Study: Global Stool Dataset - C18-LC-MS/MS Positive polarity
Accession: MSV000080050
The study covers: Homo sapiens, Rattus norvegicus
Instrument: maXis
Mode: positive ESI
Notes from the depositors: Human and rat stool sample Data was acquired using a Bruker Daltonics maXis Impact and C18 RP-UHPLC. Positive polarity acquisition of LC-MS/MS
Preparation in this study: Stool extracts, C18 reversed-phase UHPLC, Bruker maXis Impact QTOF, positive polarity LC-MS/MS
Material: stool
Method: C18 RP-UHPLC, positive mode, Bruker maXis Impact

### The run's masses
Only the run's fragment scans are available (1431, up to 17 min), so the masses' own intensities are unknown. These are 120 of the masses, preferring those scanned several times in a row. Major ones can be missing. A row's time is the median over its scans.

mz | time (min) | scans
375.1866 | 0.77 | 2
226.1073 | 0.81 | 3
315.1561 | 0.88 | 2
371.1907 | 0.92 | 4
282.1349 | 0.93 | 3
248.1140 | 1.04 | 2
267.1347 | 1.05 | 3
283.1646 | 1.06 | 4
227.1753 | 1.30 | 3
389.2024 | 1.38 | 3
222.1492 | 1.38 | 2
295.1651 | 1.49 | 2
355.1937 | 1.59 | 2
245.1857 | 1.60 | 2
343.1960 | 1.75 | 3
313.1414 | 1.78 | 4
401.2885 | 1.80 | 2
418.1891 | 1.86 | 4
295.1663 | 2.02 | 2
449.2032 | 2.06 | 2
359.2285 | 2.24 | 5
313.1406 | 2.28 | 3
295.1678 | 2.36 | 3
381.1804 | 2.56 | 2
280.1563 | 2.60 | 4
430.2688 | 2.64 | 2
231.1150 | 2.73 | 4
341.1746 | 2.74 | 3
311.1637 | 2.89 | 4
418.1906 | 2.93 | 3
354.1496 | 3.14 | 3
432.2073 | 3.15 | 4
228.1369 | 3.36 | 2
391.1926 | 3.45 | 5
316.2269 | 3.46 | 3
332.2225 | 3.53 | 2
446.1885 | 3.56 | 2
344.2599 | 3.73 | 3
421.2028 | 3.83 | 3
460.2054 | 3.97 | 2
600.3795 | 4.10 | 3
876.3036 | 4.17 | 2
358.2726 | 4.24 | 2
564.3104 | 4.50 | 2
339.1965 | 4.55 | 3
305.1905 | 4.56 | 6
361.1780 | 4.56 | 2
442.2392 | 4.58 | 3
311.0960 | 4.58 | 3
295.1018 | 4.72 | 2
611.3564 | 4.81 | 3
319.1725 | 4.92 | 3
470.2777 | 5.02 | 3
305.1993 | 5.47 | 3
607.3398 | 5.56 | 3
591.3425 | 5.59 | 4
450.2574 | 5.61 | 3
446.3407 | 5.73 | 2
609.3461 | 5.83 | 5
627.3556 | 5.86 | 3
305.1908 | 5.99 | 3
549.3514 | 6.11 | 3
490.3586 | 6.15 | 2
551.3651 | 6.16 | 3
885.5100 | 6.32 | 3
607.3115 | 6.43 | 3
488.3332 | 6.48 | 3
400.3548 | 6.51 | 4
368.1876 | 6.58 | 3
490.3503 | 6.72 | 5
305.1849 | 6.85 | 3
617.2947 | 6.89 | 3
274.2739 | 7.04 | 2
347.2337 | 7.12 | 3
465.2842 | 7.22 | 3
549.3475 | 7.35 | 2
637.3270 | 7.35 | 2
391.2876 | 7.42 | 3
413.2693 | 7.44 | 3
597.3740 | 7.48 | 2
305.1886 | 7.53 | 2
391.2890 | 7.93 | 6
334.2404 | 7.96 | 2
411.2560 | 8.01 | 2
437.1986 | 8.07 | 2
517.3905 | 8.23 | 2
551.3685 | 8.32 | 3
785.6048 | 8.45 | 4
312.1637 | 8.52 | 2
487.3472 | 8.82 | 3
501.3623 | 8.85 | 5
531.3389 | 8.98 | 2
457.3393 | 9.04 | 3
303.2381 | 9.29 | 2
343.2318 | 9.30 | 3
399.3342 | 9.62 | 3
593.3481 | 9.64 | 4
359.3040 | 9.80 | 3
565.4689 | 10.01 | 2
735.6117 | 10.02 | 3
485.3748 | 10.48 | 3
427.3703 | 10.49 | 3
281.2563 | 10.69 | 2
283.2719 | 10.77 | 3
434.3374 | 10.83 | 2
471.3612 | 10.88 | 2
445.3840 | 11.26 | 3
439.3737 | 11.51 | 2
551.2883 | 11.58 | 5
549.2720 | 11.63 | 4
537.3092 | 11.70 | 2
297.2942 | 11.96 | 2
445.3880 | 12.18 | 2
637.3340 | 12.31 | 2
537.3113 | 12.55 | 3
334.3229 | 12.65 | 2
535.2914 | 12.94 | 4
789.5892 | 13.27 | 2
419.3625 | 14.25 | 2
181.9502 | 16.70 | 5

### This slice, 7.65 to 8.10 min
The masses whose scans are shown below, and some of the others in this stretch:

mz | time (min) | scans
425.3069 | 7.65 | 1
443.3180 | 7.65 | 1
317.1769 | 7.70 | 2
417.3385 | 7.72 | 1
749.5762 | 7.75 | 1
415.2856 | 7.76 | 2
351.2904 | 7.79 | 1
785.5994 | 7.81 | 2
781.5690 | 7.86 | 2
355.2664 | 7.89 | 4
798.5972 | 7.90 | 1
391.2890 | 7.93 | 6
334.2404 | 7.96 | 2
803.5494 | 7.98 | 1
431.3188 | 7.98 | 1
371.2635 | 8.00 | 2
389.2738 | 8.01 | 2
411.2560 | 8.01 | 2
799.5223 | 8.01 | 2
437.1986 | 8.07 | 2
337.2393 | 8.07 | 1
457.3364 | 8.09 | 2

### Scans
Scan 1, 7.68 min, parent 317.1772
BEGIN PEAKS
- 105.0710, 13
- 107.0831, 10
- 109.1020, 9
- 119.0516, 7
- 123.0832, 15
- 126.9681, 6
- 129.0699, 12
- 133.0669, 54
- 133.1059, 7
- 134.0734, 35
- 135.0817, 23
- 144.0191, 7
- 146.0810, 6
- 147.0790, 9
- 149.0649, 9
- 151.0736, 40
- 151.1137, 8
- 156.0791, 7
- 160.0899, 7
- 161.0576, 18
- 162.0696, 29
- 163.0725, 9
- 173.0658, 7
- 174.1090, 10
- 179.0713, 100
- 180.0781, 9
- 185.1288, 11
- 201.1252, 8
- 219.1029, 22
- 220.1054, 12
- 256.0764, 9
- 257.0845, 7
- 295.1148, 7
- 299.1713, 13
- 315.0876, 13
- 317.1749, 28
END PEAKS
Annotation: Best ion formula, uncertain: C19H25O4+. A better scan would help confirm this.

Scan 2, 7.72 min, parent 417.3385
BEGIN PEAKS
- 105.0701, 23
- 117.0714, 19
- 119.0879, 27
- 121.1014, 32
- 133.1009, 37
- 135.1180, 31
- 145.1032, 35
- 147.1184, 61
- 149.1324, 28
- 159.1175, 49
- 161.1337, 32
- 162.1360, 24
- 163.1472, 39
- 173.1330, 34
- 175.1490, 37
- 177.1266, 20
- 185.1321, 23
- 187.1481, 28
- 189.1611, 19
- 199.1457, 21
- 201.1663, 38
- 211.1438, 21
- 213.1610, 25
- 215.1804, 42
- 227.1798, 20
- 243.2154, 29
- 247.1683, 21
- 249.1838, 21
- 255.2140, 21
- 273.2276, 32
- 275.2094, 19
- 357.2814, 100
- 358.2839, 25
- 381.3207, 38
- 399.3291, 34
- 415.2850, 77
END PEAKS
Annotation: Best ion formula, uncertain: C27H45O3+.

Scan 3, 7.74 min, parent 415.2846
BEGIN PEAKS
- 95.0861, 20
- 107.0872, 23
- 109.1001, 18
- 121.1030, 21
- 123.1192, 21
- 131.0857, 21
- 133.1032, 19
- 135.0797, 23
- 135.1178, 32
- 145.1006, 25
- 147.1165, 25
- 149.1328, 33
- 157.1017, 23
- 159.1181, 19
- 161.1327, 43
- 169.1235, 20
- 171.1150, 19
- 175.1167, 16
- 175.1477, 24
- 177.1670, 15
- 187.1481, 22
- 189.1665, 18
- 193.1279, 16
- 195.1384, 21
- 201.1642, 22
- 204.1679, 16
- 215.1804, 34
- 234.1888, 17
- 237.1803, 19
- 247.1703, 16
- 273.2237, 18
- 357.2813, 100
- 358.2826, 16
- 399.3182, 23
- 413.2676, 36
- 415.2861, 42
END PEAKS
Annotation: The ion is C24H40NaO4+. A better scan would help confirm this.

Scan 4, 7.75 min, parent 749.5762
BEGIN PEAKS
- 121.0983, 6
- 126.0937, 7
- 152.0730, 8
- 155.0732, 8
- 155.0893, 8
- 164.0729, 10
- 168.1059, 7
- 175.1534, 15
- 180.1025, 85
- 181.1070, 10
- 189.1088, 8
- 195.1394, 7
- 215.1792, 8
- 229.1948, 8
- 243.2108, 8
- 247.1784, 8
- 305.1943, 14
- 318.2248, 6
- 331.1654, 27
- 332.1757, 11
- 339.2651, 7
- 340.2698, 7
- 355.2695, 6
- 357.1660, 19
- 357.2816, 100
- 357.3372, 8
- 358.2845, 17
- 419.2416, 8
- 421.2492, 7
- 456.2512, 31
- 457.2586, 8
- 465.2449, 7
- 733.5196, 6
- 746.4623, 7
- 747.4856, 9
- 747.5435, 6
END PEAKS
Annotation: Best ion formula, uncertain: C48H77O6+. A better scan would help confirm this.

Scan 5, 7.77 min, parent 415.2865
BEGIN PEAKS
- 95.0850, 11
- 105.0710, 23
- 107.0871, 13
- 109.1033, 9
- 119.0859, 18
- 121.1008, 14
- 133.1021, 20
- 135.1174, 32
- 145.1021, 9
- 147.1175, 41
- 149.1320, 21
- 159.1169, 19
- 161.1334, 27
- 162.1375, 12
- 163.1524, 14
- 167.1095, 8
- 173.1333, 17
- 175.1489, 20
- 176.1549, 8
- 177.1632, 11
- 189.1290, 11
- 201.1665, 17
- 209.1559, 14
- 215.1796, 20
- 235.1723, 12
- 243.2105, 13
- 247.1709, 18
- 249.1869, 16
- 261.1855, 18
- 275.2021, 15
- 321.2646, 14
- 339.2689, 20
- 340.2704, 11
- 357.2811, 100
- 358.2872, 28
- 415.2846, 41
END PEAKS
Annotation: Fragments with one fitting formula: 159.1169 C12H15+, 149.1320 C11H17+, 147.1175 C11H15+, 135.1174 C10H15+, 133.1021 C10H13+, 121.1008 C9H13+, 119.0859 C9H11+, 95.0850 C7H11+. Ranked ion formulas (unconfirmed): C23H43O4S+, score 0.31.

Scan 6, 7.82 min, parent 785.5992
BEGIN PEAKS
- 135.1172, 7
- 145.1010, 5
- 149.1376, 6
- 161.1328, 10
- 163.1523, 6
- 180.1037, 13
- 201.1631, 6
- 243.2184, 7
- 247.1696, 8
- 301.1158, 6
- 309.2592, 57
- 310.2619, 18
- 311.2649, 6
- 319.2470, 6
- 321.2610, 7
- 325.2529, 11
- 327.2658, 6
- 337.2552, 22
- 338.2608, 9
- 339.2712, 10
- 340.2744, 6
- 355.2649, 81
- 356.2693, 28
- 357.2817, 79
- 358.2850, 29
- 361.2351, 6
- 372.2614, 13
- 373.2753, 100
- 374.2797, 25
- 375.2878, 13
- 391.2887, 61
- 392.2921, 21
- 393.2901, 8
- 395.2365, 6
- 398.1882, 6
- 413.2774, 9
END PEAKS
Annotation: Best ion formula, uncertain: C48H81O8+.
Annotated peaks:
m/z 135.1172 C10H15+
m/z 145.1010 C11H13+
m/z 161.1328 C12H17+
m/z 201.1631 C15H21+
m/z 247.1696 C16H23O2+
m/z 309.2592 C23H33+
m/z 319.2470 C17H35O5+
m/z 321.2610 C17H37O5+
m/z 325.2529 C23H33O+
m/z 327.2658 C23H35O+
m/z 337.2552 C17H37O6+
m/z 355.2649 C24H35O2+
m/z 361.2351 C22H33O4+
m/z 373.2753 C24H37O3+
m/z 375.2878 C24H39O3+
m/z 395.2365 C29H31O+

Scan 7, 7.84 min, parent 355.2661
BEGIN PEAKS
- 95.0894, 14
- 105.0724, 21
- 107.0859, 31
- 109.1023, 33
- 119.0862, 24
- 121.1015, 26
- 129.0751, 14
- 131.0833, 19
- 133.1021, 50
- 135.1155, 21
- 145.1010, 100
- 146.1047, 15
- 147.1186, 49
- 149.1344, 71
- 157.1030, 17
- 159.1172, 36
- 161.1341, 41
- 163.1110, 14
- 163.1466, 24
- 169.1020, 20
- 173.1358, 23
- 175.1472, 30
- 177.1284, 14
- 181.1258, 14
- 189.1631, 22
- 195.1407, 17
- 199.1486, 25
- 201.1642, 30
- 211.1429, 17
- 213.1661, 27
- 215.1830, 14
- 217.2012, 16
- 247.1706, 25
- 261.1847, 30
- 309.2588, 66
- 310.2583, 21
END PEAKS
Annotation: C24H35O2+; most likely C24H38O4 as [M+H-2H2O]+. No structure assigned. Class: Steroids and steroid derivatives. A better scan would help confirm this.
Annotated peaks:
m/z 107.0859 C8H11+
m/z 119.0862 C9H11+
m/z 121.1015 C9H13+
m/z 133.1021 C10H13+
m/z 135.1155 C10H15+
m/z 145.1010 C11H13+
m/z 159.1172 C12H15+
m/z 163.1110 C11H15O+
m/z 163.1466 C12H19+
m/z 169.1020 C13H13+
m/z 175.1472 C13H19+
m/z 177.1284 C12H17O+
m/z 189.1631 C14H21+
m/z 199.1486 C15H19+
m/z 201.1642 C15H21+
m/z 247.1706 C16H23O2+
m/z 261.1847 C17H25O2+ (loss of C7H10)
m/z 309.2588 C23H33+ (loss of CH2O2)
Chance of each structure for C24H38O4 [M+H-2H2O]+:
12-Ketolithocholic acid, CC(CCC(=O)O)C1CCC2C3CCC4CC(O)CCC4(C)C3CC(=O)C12C, p=0.36
other, p=0.64

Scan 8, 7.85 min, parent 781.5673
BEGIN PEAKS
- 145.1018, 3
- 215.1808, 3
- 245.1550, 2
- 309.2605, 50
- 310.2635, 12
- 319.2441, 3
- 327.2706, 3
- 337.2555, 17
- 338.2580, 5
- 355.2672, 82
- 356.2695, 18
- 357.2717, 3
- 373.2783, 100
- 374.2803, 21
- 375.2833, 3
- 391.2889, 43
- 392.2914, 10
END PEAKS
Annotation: Appears at about the same time as scan 7, and together they fit one molecule, C24H38O4, as [M+H-2H2O]+ there and [2M+H]+ here. So this ion is probably C48H77O8+.

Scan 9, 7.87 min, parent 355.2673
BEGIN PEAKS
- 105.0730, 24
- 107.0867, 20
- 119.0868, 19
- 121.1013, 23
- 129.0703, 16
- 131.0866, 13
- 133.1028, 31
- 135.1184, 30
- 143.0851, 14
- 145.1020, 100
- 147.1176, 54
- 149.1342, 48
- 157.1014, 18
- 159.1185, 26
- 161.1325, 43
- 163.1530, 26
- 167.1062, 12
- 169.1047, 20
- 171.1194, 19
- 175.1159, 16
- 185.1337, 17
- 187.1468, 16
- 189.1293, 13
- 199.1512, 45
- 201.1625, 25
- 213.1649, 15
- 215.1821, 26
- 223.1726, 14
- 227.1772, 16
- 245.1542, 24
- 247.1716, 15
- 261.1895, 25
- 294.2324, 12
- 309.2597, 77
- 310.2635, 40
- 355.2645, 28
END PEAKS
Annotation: Precursor loses CH2O2 to 309.2597. Fragments with one fitting formula: 147.1176 C11H15+, 145.1020 C11H13+, 143.0851 C11H11+, 129.0703 C10H9+, 121.1013 C9H13+. Ranked ion formulas (unconfirmed): C21H39O2S+, score 0.17.

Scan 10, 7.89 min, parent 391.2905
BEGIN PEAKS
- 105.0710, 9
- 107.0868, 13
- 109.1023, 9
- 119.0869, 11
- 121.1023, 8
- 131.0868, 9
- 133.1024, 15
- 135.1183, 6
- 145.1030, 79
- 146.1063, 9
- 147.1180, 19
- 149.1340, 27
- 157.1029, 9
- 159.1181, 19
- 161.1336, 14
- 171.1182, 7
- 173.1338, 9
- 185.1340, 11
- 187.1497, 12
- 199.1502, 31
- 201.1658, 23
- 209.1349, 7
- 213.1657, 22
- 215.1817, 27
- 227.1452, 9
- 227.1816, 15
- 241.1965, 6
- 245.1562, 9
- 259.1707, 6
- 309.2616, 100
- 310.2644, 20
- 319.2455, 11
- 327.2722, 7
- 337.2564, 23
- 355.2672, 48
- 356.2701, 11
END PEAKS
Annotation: Comes out with scan 7, and the two masses fit one molecule, C24H38O4, as [M+H-2H2O]+ there and [M+H]+ here. Without that clue: Precursor loses 2 H2O to 355.2672, 3 H2O to 337.2564. Fragments with one fitting formula: 109.1023 C8H13+.

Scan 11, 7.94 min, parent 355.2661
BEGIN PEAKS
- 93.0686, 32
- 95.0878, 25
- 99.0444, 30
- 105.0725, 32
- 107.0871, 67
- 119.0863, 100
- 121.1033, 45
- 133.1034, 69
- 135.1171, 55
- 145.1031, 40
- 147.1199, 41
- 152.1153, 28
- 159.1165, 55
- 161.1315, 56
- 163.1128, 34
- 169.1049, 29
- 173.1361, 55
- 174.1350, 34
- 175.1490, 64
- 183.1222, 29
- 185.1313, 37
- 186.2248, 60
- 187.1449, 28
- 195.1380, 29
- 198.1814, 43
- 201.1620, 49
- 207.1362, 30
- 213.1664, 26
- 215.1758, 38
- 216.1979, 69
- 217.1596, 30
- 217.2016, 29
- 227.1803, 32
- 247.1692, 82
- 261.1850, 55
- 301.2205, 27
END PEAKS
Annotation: The ion is C24H35O2+. A better scan would help confirm this. Some main peaks are unassigned, so the spectrum may be mixed.

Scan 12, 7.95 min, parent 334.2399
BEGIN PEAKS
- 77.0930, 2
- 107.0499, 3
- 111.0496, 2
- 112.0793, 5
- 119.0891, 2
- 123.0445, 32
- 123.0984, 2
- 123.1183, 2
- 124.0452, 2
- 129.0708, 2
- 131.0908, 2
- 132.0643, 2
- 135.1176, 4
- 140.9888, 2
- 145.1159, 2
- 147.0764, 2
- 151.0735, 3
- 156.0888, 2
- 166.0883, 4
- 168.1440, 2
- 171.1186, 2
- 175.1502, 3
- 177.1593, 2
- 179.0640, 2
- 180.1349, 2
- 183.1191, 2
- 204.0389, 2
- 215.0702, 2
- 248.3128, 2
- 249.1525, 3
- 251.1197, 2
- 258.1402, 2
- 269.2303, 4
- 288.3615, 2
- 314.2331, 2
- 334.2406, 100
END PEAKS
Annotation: Fragments with one fitting formula: 135.1176 C10H15+, 132.0643 C5H10NO3+, 129.0708 C10H9+, 123.0445 C7H7O2+, 107.0499 C7H7O+. Ranked ion formulas (unconfirmed): C20H32NO3+, score 0.21; C17H36NO3S+, score 0.16.

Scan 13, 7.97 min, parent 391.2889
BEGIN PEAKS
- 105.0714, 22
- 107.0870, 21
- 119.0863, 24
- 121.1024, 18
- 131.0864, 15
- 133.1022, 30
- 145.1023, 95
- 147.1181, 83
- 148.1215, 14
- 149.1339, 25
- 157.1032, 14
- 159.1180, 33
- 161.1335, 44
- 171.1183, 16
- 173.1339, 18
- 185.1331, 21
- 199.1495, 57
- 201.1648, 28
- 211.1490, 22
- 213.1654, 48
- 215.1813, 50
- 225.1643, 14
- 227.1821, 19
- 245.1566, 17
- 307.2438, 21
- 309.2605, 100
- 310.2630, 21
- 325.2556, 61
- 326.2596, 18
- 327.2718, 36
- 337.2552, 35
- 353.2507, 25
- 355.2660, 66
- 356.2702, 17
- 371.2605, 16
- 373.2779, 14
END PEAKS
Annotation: Elutes with scan 7, and together they fit one molecule, C24H38O4, as [M+H-2H2O]+ there and [M+H]+ here. Going by this scan only: Precursor loses H2O to 373.2779, 2 H2O to 355.2660, 3 H2O to 337.2552, CH2O2 + H2O to 327.2718. Fragments with one fitting formula: 131.0864 C10H11+, 119.0863 C9H11+.

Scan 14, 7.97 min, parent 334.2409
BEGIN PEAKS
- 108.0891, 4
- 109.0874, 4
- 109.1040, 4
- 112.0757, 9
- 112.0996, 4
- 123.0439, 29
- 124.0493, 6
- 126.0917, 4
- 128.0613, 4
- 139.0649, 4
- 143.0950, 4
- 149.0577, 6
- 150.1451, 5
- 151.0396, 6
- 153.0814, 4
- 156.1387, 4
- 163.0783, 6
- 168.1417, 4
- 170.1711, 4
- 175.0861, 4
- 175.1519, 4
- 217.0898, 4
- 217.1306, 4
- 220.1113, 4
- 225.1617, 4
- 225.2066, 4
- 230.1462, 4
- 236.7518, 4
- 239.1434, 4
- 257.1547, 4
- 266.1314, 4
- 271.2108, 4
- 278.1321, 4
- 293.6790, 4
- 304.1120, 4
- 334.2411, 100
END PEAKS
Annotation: Fragments with one fitting formula: 156.1387 C9H18NO+. Ranked ion formulas (unconfirmed): C17H36NO3S+, score 0.13.

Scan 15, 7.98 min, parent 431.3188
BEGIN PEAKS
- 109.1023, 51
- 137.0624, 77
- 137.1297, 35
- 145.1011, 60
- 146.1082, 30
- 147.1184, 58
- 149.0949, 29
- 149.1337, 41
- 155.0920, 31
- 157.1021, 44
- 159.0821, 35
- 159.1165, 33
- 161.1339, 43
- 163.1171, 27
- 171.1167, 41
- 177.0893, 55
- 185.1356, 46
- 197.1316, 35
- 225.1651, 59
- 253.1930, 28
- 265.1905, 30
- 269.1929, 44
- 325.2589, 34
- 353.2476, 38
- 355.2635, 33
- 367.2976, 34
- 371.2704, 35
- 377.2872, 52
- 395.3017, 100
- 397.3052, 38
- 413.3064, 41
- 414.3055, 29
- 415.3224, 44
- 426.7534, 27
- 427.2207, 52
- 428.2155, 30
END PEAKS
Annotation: The ion is C27H43O4+. A better scan would help confirm this.

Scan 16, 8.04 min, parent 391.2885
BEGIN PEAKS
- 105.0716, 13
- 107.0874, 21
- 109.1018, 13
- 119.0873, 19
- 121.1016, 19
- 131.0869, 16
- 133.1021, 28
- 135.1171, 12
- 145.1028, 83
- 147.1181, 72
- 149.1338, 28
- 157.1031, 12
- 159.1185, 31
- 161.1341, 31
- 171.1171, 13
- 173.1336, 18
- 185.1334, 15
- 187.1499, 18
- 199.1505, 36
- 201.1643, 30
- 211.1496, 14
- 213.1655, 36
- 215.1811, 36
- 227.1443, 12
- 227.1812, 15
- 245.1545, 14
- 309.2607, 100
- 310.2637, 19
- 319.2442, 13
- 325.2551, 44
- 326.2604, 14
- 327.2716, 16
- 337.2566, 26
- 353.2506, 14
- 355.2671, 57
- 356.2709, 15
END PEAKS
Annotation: This mass peaks at the same time as that of scan 7, and together they fit one molecule, C24H38O4, as [M+H-2H2O]+ there and [M+H]+ here. Without that clue: Precursor loses 2 H2O to 355.2671, 3 H2O to 337.2566, CH2O2 + H2O to 327.2716. Fragments with one fitting formula: 171.1171 C13H15+, 135.1171 C10H15+, 133.1021 C10H13+, 121.1016 C9H13+, 109.1018 C8H13+.

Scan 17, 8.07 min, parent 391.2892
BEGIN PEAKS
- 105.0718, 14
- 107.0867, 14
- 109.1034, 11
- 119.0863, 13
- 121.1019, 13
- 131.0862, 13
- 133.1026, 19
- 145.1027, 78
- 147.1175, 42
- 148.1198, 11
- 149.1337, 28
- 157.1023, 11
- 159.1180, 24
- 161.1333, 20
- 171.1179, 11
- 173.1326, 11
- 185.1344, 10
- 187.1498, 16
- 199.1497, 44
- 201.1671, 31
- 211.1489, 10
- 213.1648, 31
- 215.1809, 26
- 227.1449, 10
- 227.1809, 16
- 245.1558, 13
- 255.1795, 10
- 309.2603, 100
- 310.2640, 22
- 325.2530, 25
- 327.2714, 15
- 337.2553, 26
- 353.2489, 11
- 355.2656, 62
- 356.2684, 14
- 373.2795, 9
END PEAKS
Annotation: This mass peaks at the same time as that of scan 7, and the two masses fit one molecule, C24H38O4, as [M+H-2H2O]+ there and [M+H]+ here. Going by this scan only: Precursor loses 2 H2O to 355.2656, 3 H2O to 337.2553, CH2O2 + H2O to 327.2714. Fragments with one fitting formula: 173.1326 C13H17+, 161.1333 C12H17+, 147.1175 C11H15+, 131.0862 C10H11+, 121.1019 C9H13+, 119.0863 C9H11+.

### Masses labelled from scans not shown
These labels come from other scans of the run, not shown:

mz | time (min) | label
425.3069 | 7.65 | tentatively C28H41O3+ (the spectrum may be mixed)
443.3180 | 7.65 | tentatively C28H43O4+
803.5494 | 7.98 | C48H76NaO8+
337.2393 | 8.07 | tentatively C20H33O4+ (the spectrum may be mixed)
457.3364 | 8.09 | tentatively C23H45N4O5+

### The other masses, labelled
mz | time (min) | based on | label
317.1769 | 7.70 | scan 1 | tentatively C19H25O4+
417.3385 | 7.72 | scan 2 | tentatively C27H45O3+
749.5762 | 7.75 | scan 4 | tentatively C48H77O6+
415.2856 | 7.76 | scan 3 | probably C24H40NaO4+
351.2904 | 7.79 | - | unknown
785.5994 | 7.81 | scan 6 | tentatively C48H81O8+
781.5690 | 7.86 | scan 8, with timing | probably [2M+H]+ of the molecule that gives 355.2664 (C24H38O4)
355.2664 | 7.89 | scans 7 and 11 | probably C24H38O4 [M+H-2H2O]+
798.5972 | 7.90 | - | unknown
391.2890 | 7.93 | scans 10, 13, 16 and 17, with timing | probably [M+H]+ of the molecule that gives 355.2664 (C24H38O4)
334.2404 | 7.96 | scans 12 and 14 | unknown
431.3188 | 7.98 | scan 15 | probably C27H43O4+
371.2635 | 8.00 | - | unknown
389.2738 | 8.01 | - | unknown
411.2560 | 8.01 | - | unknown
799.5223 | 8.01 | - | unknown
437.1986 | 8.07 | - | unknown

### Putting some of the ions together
- At 7.89 min, 3 masses probably come from one molecule, C24H38O4: 355.2664 [M+H-2H2O]+, 391.2890 [M+H]+ and 781.5690 [2M+H]+.